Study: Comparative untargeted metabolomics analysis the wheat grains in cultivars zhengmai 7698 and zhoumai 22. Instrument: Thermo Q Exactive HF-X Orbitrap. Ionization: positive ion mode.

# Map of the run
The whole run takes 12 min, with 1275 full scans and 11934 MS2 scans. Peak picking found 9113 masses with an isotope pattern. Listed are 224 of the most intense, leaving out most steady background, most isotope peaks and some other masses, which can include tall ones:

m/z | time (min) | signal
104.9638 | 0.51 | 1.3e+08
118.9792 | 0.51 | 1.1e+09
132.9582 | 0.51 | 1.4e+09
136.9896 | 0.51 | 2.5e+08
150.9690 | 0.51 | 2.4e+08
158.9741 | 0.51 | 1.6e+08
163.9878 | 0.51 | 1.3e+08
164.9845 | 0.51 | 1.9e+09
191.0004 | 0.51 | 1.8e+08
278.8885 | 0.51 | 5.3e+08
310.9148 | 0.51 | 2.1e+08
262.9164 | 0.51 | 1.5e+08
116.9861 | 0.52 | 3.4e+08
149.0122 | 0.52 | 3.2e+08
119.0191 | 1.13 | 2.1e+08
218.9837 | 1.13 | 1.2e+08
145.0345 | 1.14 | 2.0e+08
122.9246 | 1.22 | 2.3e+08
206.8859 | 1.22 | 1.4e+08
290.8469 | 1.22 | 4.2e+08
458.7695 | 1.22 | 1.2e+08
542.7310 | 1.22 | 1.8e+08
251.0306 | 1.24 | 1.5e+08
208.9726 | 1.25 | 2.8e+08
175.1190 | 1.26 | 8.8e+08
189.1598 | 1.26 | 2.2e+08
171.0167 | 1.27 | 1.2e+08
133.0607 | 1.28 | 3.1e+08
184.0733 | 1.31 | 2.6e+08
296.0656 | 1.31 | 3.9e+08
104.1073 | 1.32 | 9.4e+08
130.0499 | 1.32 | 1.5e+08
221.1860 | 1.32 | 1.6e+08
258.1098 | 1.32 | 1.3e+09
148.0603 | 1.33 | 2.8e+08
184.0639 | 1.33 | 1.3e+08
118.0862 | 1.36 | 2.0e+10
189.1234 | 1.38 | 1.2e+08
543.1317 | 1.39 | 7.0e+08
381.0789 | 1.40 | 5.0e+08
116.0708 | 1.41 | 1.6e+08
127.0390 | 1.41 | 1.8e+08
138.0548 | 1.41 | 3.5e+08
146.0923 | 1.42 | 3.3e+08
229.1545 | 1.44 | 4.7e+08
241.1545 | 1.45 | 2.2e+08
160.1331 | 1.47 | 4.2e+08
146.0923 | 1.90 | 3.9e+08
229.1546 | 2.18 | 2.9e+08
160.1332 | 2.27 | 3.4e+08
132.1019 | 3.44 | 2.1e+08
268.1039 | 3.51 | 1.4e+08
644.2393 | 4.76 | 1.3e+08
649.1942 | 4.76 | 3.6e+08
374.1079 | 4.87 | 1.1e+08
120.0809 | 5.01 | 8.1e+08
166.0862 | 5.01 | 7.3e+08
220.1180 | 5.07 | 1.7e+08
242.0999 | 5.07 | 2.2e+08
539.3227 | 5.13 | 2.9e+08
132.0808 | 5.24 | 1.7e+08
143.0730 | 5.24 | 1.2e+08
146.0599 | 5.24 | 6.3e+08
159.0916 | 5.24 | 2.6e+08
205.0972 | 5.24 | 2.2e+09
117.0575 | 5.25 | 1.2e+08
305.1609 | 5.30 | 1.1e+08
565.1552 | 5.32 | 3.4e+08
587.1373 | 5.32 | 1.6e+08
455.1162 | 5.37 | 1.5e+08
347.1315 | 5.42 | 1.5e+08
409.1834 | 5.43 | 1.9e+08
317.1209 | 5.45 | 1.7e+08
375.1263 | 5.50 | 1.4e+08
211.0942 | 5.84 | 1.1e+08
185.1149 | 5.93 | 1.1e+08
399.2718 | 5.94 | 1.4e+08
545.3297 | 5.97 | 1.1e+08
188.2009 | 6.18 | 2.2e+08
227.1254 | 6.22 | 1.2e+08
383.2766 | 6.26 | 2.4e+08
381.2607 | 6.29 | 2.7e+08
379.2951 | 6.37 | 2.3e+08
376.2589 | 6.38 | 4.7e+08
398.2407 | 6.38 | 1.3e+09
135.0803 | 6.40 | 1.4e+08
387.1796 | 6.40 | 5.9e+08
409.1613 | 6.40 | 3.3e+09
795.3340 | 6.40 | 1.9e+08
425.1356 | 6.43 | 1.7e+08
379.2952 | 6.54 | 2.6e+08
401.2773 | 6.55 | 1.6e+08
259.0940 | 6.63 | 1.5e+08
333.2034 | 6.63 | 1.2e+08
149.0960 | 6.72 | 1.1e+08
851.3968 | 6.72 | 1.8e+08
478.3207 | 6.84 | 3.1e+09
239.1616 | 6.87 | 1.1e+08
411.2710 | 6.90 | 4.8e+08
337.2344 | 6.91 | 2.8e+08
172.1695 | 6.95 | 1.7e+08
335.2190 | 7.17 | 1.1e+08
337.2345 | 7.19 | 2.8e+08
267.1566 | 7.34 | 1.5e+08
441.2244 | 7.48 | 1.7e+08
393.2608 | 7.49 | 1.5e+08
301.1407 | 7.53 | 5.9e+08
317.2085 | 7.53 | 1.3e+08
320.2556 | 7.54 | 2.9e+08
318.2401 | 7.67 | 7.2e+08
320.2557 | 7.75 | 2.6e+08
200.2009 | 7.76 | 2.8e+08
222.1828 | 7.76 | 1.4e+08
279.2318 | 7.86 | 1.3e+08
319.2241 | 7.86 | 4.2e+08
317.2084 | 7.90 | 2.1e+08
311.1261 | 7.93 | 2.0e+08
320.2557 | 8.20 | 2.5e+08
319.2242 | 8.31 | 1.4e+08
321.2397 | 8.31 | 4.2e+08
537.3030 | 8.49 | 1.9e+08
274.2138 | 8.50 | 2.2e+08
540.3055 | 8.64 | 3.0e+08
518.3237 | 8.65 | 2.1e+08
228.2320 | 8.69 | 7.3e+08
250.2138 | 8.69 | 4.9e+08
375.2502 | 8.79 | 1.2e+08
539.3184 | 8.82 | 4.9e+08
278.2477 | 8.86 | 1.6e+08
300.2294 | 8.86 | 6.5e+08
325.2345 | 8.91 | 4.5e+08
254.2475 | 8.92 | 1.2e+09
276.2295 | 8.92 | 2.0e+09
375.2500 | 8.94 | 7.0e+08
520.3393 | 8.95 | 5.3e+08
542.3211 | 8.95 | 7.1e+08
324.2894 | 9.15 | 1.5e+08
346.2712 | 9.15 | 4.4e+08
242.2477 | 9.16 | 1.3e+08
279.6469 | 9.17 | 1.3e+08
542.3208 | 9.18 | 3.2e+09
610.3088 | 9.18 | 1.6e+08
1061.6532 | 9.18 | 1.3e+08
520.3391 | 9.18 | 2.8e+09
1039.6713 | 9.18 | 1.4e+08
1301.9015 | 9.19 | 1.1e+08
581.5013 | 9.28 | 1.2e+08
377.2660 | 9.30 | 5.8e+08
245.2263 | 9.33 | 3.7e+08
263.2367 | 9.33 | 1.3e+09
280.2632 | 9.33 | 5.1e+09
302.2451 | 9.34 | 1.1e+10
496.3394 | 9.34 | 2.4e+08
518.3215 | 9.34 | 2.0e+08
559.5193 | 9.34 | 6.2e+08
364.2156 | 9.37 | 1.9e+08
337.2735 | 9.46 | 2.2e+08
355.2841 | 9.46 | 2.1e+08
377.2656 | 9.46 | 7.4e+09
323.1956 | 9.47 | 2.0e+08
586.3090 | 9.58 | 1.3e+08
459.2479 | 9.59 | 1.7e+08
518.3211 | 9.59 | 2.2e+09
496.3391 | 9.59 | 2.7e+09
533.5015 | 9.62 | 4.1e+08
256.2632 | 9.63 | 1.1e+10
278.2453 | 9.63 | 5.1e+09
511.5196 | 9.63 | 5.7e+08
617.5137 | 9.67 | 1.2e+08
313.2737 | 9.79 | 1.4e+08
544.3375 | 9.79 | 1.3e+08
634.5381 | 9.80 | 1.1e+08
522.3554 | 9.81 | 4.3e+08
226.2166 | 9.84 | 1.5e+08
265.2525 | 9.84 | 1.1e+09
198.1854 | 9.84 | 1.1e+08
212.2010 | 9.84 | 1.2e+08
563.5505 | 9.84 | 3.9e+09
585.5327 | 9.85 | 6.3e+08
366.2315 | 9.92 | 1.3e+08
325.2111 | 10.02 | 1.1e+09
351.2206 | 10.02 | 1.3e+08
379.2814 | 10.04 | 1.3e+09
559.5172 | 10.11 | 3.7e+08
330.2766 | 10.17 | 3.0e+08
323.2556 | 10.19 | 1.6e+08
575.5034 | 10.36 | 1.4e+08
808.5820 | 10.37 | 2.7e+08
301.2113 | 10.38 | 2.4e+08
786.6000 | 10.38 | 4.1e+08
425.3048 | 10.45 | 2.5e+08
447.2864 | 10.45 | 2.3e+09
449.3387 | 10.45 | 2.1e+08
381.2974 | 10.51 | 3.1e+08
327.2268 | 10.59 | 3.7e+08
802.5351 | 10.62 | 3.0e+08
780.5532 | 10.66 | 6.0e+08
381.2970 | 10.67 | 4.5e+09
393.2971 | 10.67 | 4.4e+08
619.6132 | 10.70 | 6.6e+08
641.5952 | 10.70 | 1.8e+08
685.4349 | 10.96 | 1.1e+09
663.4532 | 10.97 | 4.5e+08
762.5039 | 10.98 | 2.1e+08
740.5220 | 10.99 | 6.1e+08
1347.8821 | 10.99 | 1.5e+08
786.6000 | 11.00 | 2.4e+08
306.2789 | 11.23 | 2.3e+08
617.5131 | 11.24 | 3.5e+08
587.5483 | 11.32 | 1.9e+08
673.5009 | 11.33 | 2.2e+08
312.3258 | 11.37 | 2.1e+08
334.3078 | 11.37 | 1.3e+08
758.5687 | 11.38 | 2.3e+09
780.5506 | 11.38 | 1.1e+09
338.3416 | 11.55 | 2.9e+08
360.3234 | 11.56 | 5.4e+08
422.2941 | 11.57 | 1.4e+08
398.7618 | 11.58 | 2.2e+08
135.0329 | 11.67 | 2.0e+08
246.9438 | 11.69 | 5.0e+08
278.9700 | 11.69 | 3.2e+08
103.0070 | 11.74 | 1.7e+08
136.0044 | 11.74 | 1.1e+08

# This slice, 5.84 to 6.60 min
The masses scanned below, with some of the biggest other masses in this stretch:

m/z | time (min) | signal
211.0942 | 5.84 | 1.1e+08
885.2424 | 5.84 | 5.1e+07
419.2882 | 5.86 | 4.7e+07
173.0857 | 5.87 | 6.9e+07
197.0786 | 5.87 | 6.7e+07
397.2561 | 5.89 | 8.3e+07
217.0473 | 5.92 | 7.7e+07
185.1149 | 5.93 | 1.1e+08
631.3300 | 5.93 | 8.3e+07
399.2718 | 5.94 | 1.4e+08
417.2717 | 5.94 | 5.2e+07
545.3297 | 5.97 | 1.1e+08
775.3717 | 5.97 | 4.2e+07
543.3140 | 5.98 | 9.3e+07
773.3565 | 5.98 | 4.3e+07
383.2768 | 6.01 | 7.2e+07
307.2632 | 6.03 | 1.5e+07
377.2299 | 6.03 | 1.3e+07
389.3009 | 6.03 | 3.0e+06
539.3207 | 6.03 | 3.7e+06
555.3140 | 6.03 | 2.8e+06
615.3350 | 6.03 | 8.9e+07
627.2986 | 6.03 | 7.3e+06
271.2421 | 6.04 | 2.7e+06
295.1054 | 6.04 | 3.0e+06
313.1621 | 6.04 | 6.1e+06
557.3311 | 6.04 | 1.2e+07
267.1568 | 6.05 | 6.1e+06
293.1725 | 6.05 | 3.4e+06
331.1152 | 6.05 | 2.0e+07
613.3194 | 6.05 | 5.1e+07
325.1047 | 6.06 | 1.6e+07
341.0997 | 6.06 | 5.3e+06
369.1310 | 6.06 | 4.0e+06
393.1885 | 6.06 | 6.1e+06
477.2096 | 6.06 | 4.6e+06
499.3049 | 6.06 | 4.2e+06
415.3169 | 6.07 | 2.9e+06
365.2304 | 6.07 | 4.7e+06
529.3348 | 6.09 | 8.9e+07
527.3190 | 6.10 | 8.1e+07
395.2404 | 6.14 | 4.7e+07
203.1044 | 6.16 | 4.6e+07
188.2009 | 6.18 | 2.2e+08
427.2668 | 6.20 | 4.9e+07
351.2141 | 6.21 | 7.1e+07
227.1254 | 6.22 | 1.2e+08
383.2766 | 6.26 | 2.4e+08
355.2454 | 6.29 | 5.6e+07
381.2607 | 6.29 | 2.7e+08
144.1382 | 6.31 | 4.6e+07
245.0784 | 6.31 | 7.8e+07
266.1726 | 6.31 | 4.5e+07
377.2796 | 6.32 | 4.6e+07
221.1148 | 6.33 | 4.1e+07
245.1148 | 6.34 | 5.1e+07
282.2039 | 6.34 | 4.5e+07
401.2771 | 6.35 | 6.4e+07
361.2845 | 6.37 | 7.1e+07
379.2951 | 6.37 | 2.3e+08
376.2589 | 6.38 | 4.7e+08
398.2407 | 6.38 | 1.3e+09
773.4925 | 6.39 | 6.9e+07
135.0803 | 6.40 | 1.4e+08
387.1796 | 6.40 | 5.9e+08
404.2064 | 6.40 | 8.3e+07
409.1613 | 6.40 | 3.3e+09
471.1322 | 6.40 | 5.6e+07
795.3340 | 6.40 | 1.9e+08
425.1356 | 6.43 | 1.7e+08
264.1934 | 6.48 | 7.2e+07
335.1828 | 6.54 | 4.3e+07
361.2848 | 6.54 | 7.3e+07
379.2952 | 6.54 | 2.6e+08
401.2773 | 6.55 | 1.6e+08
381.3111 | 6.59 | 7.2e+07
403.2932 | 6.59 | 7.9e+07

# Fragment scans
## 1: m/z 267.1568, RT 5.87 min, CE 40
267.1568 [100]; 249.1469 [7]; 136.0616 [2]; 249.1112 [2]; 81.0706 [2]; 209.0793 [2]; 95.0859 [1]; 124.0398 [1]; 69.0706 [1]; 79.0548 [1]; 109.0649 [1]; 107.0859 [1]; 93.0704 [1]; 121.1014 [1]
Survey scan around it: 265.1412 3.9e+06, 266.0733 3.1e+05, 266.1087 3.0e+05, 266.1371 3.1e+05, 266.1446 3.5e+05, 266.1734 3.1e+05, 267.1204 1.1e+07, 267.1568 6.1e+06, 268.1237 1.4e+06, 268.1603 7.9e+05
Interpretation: Best ion formula, uncertain: C13H24NaO4+. The spectrum may be mixed.
Assigned peaks: 69.0706 = C5H9+ loss of C8H15NaO4; 79.0548 = C6H7+; 81.0706 = C6H9+ loss of C7H15NaO4; 93.0704 = C7H9+; 95.0859 = C7H11+ loss of C6H13NaO4; 107.0859 = C8H11+; 109.0649 = C7H9O+; 121.1014 = C9H13+; 209.0793 = C9H14NaO4+ loss of C4H10; 249.1469 = C13H22NaO3+ loss of H2O; 267.1568 = precursor

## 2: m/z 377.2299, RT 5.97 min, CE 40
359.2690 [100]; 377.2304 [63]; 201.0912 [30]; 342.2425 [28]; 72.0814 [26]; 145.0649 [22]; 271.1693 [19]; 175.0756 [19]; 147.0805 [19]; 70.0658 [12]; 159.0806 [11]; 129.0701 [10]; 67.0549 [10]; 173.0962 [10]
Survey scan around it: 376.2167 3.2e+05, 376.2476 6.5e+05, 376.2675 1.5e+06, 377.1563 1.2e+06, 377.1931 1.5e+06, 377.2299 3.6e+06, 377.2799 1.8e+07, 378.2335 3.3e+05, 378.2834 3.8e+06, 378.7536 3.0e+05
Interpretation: Fragments with one fitting formula: 129.0701 C10H9+, 72.0814 C4H10N+, 70.0658 C4H8N+, 67.0549 C5H7+. No formula scored well. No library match. The spectrum may be mixed.

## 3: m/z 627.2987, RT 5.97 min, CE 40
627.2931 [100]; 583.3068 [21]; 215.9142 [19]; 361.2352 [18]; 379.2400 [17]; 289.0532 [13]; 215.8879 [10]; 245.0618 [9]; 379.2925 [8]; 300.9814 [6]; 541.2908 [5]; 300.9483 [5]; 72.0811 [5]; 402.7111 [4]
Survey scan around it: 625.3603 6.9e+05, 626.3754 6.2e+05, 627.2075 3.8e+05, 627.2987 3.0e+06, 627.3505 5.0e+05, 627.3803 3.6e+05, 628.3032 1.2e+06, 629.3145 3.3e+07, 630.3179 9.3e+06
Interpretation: Fragments with one fitting formula: 72.0811 C4H10N+. No formula scored well. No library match.

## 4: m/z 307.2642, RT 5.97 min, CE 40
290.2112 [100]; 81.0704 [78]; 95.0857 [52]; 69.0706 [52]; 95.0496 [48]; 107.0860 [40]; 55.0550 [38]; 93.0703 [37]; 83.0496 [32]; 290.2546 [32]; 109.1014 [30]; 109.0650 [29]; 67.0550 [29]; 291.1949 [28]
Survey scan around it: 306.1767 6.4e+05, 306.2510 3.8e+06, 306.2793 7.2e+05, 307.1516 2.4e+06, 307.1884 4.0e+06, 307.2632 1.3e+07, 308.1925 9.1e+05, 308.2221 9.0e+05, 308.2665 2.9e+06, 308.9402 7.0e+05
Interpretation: Best ion formula, uncertain: C20H35O2+.
Assigned peaks: 55.0550 = C4H7+; 67.0550 = C5H7+; 69.0706 = C5H9+; 81.0704 = C6H9+; 83.0496 = C5H7O+; 93.0703 = C7H9+; 95.0496 = C6H7O+; 95.0857 = C7H11+; 107.0860 = C8H11+; 109.0650 = C7H9O+ loss of C13H26O; 109.1014 = C8H13+ loss of C12H22O2

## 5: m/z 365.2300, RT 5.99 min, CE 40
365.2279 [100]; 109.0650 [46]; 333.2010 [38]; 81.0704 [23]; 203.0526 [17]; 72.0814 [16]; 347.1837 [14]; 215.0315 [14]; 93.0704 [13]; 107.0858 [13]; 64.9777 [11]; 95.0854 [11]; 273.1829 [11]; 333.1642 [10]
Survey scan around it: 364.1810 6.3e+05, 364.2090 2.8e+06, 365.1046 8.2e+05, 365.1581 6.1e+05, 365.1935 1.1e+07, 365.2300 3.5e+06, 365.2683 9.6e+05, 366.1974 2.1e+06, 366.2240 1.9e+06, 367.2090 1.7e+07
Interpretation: Fragments with one fitting formula: 109.0650 C7H9O+, 107.0858 C8H11+, 95.0854 C7H11+, 93.0704 C7H9+, 81.0704 C6H9+, 72.0814 C4H10N+. No formula scored well. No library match. The spectrum may be mixed.

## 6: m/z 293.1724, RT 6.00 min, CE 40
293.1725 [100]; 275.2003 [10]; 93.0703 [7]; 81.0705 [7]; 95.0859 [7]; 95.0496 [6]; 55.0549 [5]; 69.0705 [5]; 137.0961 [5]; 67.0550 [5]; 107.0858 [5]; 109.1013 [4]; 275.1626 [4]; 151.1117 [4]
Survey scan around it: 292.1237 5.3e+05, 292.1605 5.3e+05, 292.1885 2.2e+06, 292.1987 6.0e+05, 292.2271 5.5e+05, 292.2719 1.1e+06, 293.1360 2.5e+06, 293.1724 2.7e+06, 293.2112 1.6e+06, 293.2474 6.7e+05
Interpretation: C15H26NaO4+; most likely C15H26O4 as [M+Na]+. No structure assigned. The spectrum may be mixed.
Assigned peaks: 55.0549 = C4H7+; 67.0550 = C5H7+; 69.0705 = C5H9+; 81.0705 = C6H9+; 93.0703 = C7H9+; 95.0496 = C6H7O+ loss of C9H19NaO3; 95.0859 = C7H11+ loss of C8H15NaO4; 107.0858 = C8H11+ loss of C7H15NaO4; 109.1013 = C8H13+ loss of C7H13NaO4; 137.0961 = C9H13O+ loss of C6H13NaO3; 151.1117 = C10H15O+ loss of C5H11NaO3; 275.1626 = C15H24NaO3+ loss of H2O; 293.1725 = precursor

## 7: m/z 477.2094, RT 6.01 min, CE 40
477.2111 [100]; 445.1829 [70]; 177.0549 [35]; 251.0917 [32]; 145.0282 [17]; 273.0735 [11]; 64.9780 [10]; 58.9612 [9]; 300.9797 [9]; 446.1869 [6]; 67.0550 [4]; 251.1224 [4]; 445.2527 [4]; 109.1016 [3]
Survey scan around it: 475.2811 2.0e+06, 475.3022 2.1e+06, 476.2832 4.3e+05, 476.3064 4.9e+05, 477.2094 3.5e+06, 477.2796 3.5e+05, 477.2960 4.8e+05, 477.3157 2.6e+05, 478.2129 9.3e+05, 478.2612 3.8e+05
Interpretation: C23H34NaO9+; most likely C23H34O9 as [M+Na]+. No structure assigned.
Assigned peaks: 67.0550 = C5H7+; 109.1016 = C8H13+; 145.0282 = C9H5O2+; 177.0549 = C10H9O3+; 251.0917 = C13H15O5+; 273.0735 = C13H14NaO5+; 445.1829 = C22H30NaO8+ loss of CH4O; 477.2111 = precursor

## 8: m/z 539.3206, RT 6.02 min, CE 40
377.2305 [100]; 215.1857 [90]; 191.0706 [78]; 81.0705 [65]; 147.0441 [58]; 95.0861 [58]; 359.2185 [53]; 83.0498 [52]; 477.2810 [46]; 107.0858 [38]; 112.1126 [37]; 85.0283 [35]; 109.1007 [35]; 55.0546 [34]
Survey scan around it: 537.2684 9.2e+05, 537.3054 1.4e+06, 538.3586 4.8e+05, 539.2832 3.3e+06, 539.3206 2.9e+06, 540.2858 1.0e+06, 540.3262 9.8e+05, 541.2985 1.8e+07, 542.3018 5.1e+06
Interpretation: Fragments with one fitting formula: 112.1126 C7H14N+, 107.0858 C8H11+, 95.0861 C7H11+, 85.0283 C4H5O2+, 83.0498 C5H7O+, 81.0705 C6H9+, 55.0546 C4H7+. No formula scored well. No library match. The spectrum may be mixed.

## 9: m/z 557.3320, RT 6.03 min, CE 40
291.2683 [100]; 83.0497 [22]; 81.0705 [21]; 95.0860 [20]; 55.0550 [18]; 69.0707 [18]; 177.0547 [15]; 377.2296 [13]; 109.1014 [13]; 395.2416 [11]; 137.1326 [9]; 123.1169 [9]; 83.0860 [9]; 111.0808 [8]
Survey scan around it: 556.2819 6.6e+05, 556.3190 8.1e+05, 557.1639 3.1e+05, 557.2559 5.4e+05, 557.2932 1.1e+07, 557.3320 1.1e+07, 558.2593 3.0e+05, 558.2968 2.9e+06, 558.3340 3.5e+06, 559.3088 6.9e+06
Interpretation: Candidate ion formulas, none certain: C29H49O10+ 0.81. Under C29H49O10+: assigned product ions: 291.2683 C20H35O+, 177.0547 C10H9O3+, 137.1326 C10H17+, 123.1169 C9H15+, 111.0808 C7H11O+, 109.1014 C8H13+, 95.0860 C7H11+, 83.0860 C6H11+, 83.0497 C5H7O+, 81.0705 C6H9+, 69.0707 C5H9+, 55.0550 C4H7+. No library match. The spectrum may be mixed.

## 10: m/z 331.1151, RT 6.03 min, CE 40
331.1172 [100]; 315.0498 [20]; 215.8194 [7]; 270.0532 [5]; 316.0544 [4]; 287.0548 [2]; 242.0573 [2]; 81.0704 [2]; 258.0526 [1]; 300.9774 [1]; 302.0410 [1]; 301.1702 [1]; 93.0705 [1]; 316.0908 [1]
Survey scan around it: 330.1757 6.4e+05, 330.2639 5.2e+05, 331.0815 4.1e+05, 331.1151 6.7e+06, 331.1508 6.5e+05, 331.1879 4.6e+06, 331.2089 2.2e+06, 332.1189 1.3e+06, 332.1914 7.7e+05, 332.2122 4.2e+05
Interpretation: Best ion formula, uncertain: C16H20NaO6+. The spectrum may be mixed.

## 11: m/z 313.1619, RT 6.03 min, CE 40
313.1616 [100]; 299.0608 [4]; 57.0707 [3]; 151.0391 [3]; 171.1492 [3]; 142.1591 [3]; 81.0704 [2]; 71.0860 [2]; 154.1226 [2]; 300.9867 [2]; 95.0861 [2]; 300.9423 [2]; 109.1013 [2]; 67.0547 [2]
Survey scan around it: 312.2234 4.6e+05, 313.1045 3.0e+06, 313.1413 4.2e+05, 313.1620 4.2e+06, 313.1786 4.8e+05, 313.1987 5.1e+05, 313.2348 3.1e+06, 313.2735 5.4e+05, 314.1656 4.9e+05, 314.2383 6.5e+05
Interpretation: Best ion formula, uncertain: C14H26NaO6+. This ion alone may not settle the call. The spectrum may be mixed.
Assigned peaks: 57.0707 = C4H9+; 67.0547 = C5H7+; 71.0860 = C5H11+; 81.0704 = C6H9+; 95.0861 = C7H11+; 109.1013 = C8H13+; 151.0391 = C8H7O3+; 313.1616 = precursor

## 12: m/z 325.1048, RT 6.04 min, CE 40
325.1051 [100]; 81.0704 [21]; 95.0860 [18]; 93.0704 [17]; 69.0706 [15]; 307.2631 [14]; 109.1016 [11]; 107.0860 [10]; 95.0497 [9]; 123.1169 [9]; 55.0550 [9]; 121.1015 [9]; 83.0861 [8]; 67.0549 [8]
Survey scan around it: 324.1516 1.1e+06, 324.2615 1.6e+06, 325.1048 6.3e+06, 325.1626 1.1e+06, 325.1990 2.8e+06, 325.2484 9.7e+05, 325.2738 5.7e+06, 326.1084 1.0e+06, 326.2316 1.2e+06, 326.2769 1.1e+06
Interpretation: C17H18NaO5+; most likely C17H18O5 as [M+Na]+. No structure assigned. The spectrum may be mixed.
Assigned peaks: 55.0550 = C4H7+; 67.0549 = C5H7+; 69.0706 = C5H9+; 81.0704 = C6H9+; 83.0861 = C6H11+; 93.0704 = C7H9+; 95.0497 = C6H7O+; 95.0860 = C7H11+; 107.0860 = C8H11+; 109.1016 = C8H13+; 121.1015 = C9H13+; 123.1169 = C9H15+; 325.1051 = precursor

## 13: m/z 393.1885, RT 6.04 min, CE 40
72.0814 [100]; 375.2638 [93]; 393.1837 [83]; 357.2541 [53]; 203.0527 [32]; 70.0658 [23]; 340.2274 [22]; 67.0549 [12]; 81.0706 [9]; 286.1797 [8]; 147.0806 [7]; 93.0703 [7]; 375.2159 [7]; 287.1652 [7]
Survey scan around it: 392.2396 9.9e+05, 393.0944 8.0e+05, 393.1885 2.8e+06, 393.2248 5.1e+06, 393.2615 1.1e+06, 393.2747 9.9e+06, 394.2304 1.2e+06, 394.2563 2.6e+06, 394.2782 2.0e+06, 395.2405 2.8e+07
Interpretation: Fragments with one fitting formula: 93.0703 C7H9+, 81.0706 C6H9+, 72.0814 C4H10N+, 70.0658 C4H8N+, 67.0549 C5H7+. No formula scored well. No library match. The spectrum may be mixed.

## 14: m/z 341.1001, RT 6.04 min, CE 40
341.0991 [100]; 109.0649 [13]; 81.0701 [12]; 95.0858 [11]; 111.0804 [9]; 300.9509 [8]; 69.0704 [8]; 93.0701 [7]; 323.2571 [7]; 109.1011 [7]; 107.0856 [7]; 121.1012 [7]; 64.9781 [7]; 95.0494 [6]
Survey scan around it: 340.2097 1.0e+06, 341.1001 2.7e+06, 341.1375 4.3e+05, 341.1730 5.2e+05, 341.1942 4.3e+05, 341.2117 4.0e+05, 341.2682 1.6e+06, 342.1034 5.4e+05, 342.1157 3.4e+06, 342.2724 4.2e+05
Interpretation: C17H18NaO6+; most likely C17H18O6 as [M+Na]+. No structure assigned. The spectrum may be mixed.
Assigned peaks: 69.0704 = C5H9+; 81.0701 = C6H9+; 93.0701 = C7H9+; 95.0494 = C6H7O+; 95.0858 = C7H11+; 107.0856 = C8H11+; 109.0649 = C7H9O+; 109.1011 = C8H13+; 111.0804 = C7H11O+; 121.1012 = C9H13+; 341.0991 = precursor

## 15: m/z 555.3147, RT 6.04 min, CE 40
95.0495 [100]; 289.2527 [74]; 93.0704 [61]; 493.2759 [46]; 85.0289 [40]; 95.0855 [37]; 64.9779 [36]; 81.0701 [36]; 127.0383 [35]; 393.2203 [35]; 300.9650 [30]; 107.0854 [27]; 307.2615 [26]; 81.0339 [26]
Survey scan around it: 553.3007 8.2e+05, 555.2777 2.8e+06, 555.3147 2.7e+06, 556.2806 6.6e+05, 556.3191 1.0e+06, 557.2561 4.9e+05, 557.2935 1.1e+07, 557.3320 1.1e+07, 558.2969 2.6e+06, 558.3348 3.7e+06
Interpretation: Fragments with one fitting formula: 107.0854 C8H11+, 95.0855 C7H11+, 95.0495 C6H7O+, 93.0704 C7H9+, 85.0289 C4H5O2+, 81.0701 C6H9+, 81.0339 C5H5O+. No formula scored well. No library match. The spectrum may be mixed.

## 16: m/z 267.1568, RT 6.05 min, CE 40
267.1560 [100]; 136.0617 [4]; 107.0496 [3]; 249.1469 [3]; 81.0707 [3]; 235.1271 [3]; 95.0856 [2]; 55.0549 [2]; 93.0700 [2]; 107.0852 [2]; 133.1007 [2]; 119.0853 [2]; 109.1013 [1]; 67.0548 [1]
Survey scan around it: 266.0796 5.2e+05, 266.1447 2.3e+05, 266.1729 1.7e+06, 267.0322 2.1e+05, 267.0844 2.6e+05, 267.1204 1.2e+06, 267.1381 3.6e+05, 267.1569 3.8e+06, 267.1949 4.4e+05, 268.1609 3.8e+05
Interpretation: Best ion formula, uncertain: C13H24NaO4+. This ion alone may not settle the call.
Assigned peaks: 55.0549 = C4H7+; 67.0548 = C5H7+; 81.0707 = C6H9+ loss of C7H15NaO4; 93.0700 = C7H9+; 95.0856 = C7H11+ loss of C6H13NaO4; 107.0496 = C7H7O+; 107.0852 = C8H11+; 109.1013 = C8H13+ loss of C5H11NaO4; 119.0853 = C9H11+; 133.1007 = C10H13+; 249.1469 = C13H22NaO3+ loss of H2O; 267.1560 = precursor

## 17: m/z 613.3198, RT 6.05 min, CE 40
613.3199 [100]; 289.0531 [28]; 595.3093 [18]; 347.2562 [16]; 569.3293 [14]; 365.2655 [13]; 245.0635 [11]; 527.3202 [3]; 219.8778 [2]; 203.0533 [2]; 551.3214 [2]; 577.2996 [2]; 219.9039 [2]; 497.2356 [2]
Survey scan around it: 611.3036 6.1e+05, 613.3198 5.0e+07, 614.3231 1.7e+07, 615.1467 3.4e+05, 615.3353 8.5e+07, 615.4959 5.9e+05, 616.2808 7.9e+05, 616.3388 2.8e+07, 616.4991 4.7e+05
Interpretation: C29H50NaO12+; most likely C29H50O12 as [M+Na]+. No structure assigned.
Assigned peaks: 203.0533 = C6H12NaO6+; 245.0635 = C8H14NaO7+; 289.0531 = C9H14NaO9+; 347.2562 = C20H36NaO3+; 497.2356 = C23H38NaO10+ loss of C6H12O2; 527.3202 = C26H48NaO9+ loss of C3H2O3; 551.3214 = C28H48NaO9+ loss of CH2O3; 569.3293 = C28H50NaO10+ loss of CO2; 595.3093 = C29H48NaO11+ loss of H2O; 613.3199 = precursor

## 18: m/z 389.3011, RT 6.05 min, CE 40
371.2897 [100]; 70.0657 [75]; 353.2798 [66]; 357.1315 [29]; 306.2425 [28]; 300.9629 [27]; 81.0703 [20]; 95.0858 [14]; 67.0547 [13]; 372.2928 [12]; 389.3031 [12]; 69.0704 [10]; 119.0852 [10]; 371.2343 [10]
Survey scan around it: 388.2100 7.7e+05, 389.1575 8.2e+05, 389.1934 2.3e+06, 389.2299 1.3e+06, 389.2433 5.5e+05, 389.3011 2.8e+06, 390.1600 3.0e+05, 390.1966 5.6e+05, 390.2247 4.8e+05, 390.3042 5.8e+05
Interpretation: C20H41N2O5+; most likely C20H40N2O5 as [M+H]+. No structure assigned. The spectrum may be mixed.
Assigned peaks: 67.0547 = C5H7+; 69.0704 = C5H9+; 70.0657 = C4H8N+; 81.0703 = C6H9+; 95.0858 = C7H11+; 119.0852 = C9H11+; 306.2425 = C19H32NO2+; 353.2798 = C20H37N2O3+ loss of 2 H2O; 389.3031 = precursor

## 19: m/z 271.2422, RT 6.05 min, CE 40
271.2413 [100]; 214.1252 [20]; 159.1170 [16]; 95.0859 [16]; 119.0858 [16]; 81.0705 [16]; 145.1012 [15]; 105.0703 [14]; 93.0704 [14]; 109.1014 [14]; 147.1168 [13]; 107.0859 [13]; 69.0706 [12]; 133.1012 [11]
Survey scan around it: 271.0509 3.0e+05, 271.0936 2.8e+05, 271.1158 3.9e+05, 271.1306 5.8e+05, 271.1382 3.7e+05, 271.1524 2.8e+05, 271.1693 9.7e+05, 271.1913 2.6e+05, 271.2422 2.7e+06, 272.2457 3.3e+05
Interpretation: Ion formula C20H31+; adduct and structure open. The spectrum may be mixed.
Assigned peaks: 69.0706 = C5H9+; 81.0705 = C6H9+ loss of C14H22; 93.0704 = C7H9+ loss of C13H22; 95.0859 = C7H11+ loss of C13H20; 105.0703 = C8H9+ loss of C12H22; 107.0859 = C8H11+ loss of C12H20; 109.1014 = C8H13+ loss of C12H18; 119.0858 = C9H11+ loss of C11H20; 133.1012 = C10H13+ loss of C10H18; 145.1012 = C11H13+ loss of C9H18; 147.1168 = C11H15+ loss of C9H16; 159.1170 = C12H15+ loss of C8H16; 271.2413 = precursor

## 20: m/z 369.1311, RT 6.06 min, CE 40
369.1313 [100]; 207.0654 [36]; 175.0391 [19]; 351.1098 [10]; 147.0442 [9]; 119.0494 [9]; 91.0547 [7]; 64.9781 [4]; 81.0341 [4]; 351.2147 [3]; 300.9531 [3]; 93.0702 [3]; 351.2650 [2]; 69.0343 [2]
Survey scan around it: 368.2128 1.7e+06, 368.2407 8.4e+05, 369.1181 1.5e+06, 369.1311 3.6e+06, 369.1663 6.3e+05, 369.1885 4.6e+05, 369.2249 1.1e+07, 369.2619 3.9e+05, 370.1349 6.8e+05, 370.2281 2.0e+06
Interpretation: Best ion formula, uncertain: C19H22NaO6+. This spectrum alone may not be enough to confirm it. The spectrum may be mixed.
Assigned peaks: 69.0343 = C4H5O+; 81.0341 = C5H5O+; 91.0547 = C7H7+; 93.0702 = C7H9+; 119.0494 = C8H7O+; 147.0442 = C9H7O2+; 175.0391 = C10H7O3+ loss of C9H15NaO3; 207.0654 = C11H11O4+ loss of C8H11NaO2; 369.1313 = precursor
Structure candidates for C19H22O6 [M+Na]+, most likely first: CCC(C)C(=O)OC1c2c(ccc3ccc(=O)oc23)OC(C)(C)C1O (0.05); CC(C)CC(=O)OC1c2c(ccc3ccc(=O)oc23)OC(C)(C)C1O (0.03); CCC(C)C(=O)OC1C(O)c2c(ccc3ccc(=O)oc23)OC1(C)C (0.03); something else (0.89)

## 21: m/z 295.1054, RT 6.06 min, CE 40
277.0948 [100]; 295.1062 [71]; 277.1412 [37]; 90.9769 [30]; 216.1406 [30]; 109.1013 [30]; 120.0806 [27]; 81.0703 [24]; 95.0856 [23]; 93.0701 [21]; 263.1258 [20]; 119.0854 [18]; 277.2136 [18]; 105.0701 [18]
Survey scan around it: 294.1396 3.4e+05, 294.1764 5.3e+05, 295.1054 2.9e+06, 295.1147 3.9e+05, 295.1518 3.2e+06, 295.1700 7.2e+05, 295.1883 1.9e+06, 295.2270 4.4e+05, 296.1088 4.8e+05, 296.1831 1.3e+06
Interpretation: Mass differences fit H2O to 277.0948. Fragments with one fitting formula: 120.0806 C8H10N+, 119.0854 C9H11+, 109.1013 C8H13+, 105.0701 C8H9+, 95.0856 C7H11+, 93.0701 C7H9+, 81.0703 C6H9+. No formula scored well. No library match. The spectrum may be mixed.

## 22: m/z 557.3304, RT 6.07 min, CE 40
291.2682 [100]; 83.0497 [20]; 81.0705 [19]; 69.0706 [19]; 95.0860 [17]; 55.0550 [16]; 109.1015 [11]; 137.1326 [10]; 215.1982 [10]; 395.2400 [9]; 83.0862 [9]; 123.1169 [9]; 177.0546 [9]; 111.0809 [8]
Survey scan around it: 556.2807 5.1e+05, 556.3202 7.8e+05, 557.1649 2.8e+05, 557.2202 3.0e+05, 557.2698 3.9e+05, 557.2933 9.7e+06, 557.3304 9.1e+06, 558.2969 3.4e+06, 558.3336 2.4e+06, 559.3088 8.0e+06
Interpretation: Fragments with one fitting formula: 137.1326 C10H17+, 123.1169 C9H15+, 111.0809 C7H11O+, 109.1015 C8H13+, 95.0860 C7H11+, 83.0862 C6H11+, 83.0497 C5H7O+, 81.0705 C6H9+, 69.0706 C5H9+, 55.0550 C4H7+. Candidate ion formulas, none certain: C29H49O10+ 0.21. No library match. The spectrum may be mixed.

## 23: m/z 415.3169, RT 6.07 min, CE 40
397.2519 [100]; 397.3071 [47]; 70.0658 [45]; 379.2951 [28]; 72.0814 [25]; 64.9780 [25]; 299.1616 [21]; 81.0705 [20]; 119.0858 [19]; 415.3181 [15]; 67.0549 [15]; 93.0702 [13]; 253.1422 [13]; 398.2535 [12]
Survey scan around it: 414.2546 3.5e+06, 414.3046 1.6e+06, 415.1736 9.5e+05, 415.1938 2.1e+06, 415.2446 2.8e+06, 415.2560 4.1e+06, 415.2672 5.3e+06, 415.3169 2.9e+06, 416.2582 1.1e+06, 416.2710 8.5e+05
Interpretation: Best ion formula, uncertain: C22H43N2O5+. This ion alone may not settle the call. The spectrum may be mixed.
Assigned peaks: 67.0549 = C5H7+; 70.0658 = C4H8N+; 72.0814 = C4H10N+; 81.0705 = C6H9+; 93.0702 = C7H9+; 119.0858 = C9H11+; 379.2951 = C22H39N2O3+ loss of 2 H2O; 397.3071 = C22H41N2O4+ loss of H2O; 415.3181 = precursor

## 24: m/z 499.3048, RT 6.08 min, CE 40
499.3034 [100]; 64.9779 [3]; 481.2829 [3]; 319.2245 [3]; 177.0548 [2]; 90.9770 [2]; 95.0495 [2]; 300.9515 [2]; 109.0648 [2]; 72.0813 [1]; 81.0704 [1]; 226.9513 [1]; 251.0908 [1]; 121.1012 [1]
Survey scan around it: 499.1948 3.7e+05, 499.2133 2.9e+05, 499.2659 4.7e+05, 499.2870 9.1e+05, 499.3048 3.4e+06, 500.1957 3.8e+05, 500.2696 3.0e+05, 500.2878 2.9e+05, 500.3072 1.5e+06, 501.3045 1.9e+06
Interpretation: Fragments with one fitting formula: 121.1012 C9H13+, 109.0648 C7H9O+, 95.0495 C6H7O+, 81.0704 C6H9+, 72.0813 C4H10N+. No formula scored well. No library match.

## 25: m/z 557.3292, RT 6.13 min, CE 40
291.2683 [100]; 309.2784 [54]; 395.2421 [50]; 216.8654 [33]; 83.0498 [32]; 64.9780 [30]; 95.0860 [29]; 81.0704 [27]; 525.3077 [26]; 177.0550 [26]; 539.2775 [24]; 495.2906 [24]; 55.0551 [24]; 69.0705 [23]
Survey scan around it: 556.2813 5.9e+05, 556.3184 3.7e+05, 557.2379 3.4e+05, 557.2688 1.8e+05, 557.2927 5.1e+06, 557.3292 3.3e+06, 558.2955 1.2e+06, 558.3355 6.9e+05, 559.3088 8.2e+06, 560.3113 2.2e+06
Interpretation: Fragments with one fitting formula: 95.0860 C7H11+, 83.0498 C5H7O+, 81.0704 C6H9+, 69.0705 C5H9+. No formula scored well. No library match. The spectrum may be mixed.

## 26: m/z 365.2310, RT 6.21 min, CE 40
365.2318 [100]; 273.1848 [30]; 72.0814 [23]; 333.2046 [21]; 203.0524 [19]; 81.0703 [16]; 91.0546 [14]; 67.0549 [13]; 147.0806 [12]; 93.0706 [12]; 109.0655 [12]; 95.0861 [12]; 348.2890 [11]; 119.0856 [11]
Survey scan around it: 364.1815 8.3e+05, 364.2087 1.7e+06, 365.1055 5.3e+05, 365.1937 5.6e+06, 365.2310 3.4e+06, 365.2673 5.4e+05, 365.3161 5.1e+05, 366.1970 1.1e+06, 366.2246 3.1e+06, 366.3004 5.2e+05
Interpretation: Fragments with one fitting formula: 119.0856 C9H11+, 109.0655 C7H9O+, 95.0861 C7H11+, 93.0706 C7H9+, 91.0546 C7H7+, 81.0703 C6H9+, 72.0814 C4H10N+, 67.0549 C5H7+. No formula scored well. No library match. The spectrum may be mixed.

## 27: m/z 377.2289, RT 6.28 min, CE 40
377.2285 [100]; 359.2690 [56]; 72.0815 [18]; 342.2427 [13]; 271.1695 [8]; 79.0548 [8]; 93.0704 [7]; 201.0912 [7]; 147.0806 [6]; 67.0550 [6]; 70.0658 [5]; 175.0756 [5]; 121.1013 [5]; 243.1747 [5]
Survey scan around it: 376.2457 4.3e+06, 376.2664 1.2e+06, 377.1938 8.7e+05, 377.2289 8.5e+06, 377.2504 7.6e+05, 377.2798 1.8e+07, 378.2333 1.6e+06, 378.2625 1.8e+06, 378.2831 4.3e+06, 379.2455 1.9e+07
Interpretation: Fragments with one fitting formula: 121.1013 C9H13+, 93.0704 C7H9+, 79.0548 C6H7+, 72.0815 C4H10N+, 70.0658 C4H8N+, 67.0550 C5H7+. No formula scored well. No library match. The spectrum may be mixed.

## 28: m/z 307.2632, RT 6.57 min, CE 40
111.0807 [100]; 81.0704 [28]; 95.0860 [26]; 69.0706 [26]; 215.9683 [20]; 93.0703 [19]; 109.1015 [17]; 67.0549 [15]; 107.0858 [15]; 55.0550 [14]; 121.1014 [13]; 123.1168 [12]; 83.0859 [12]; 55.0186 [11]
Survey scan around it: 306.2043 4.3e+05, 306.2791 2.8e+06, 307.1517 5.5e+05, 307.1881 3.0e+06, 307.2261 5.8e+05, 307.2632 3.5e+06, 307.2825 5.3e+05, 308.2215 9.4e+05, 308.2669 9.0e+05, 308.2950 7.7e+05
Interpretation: Ion formula C20H35O2+; adduct and structure open.
Assigned peaks: 55.0186 = C3H3O+; 55.0550 = C4H7+; 67.0549 = C5H7+; 69.0706 = C5H9+; 81.0704 = C6H9+; 83.0859 = C6H11+; 93.0703 = C7H9+; 95.0860 = C7H11+; 107.0858 = C8H11+; 109.1015 = C8H13+ loss of C12H22O2; 111.0807 = C7H11O+ loss of C13H24O; 121.1014 = C9H13+ loss of C11H22O2; 123.1168 = C9H15+ loss of C11H20O2

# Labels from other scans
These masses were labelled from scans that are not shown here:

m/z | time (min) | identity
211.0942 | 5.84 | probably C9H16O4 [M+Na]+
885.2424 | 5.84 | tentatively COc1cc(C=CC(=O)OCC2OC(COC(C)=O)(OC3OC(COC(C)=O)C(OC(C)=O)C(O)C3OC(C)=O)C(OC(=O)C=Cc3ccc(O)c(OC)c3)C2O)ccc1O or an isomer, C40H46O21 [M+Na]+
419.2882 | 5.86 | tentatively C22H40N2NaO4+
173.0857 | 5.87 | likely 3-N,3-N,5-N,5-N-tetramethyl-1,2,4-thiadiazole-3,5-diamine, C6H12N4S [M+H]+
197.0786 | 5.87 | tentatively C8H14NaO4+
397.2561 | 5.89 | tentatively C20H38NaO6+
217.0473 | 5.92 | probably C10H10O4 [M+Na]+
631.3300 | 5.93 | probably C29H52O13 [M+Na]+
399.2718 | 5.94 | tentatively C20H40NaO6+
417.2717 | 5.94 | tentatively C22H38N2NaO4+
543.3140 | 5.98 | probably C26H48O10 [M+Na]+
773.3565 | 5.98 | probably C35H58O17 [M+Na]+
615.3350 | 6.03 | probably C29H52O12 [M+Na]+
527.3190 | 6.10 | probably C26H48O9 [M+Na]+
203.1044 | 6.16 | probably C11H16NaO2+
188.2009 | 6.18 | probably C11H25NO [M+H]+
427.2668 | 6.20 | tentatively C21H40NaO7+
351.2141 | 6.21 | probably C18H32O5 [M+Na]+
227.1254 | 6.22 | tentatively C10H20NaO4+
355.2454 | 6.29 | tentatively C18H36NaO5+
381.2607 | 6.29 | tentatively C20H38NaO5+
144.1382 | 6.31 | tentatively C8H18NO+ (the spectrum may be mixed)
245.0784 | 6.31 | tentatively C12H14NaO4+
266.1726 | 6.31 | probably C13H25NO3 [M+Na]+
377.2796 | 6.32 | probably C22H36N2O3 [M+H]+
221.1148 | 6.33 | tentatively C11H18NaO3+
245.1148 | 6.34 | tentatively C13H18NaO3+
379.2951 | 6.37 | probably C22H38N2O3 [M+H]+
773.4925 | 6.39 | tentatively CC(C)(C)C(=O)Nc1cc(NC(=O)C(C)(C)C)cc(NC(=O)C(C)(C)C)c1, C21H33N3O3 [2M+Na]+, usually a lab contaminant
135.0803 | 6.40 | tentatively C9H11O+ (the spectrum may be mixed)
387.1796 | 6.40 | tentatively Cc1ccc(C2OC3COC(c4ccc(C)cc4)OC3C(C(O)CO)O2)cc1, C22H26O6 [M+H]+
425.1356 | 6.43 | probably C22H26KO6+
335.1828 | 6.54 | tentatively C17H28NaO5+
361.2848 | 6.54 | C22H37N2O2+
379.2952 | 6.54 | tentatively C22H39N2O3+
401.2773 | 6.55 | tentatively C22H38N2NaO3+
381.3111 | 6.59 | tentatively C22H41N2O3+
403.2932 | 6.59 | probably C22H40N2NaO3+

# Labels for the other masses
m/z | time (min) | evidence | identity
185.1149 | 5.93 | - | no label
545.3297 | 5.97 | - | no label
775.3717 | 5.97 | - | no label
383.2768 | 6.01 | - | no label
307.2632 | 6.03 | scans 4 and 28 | tentatively C20H35O2+
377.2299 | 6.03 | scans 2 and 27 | no label
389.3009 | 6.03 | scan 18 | probably C20H40N2O5 [M+H]+ (the spectrum may be mixed)
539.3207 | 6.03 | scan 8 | no label
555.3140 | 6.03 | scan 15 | no label
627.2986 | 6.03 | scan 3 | no label
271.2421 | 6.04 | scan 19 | C20H31+ (the spectrum may be mixed)
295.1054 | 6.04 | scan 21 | no label
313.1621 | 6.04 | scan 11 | tentatively C14H26NaO6+ (the spectrum may be mixed)
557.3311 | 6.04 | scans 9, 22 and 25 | no label
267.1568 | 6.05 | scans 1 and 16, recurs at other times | tentatively C13H24NaO4+ (the spectrum may be mixed) (perhaps background, or a peak's tail)
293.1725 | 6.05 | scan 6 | probably C15H26O4 [M+Na]+ (the spectrum may be mixed)
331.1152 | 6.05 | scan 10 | tentatively C16H20NaO6+ (the spectrum may be mixed)
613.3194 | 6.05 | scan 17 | probably C29H50O12 [M+Na]+
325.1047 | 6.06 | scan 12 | probably C17H18O5 [M+Na]+ (the spectrum may be mixed)
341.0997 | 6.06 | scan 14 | probably C17H18O6 [M+Na]+ (the spectrum may be mixed)
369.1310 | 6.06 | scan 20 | tentatively C19H22NaO6+ (the spectrum may be mixed)
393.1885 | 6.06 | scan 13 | no label
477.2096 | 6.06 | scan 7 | probably C23H34O9 [M+Na]+
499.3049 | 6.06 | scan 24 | no label
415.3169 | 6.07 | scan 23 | tentatively C22H43N2O5+ (the spectrum may be mixed)
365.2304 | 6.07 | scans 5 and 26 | no label
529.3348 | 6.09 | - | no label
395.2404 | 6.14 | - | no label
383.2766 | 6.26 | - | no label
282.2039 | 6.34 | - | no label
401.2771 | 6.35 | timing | probably [M+Na]+ of the molecule that gives 379.2951 (C22H38N2O3)
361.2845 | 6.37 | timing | probably [M+H-H2O]+ of the molecule that gives 379.2951 (C22H38N2O3)
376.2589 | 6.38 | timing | probably [M+H]+ of the molecule that gives 773.4925 (C21H33N3O3), usually a lab contaminant
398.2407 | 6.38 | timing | probably [M+Na]+ of the molecule that gives 773.4925 (C21H33N3O3), usually a lab contaminant
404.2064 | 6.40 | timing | probably [M+NH4]+ of the molecule that gives 387.1796 (C22H26O6)
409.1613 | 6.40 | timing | probably [M+Na]+ of the molecule that gives 387.1796 (C22H26O6)
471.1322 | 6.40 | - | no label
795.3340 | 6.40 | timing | probably [2M+Na]+ of the molecule that gives 387.1796 (C22H26O6)
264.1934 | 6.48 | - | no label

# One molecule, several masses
- At 6.37 min, 3 masses probably come from one molecule, C22H38N2O3: 379.2951 [M+H]+, 401.2771 [M+Na]+ and 361.2845 [M+H-H2O]+.
- At 6.39 min, 3 masses probably come from one molecule, tentatively CC(C)(C)C(=O)Nc1cc(NC(=O)C(C)(C)C)cc(NC(=O)C(C)(C)C)c1 (C21H33N3O3), usually a lab contaminant: 773.4925 [2M+Na]+, 376.2589 [M+H]+ and 398.2407 [M+Na]+.
- At 6.40 min, 4 masses probably come from one molecule, tentatively Cc1ccc(C2OC3COC(c4ccc(C)cc4)OC3C(C(O)CO)O2)cc1 (C22H26O6): 387.1796 [M+H]+, 409.1613 [M+Na]+, 404.2064 [M+NH4]+ and 795.3340 [2M+Na]+.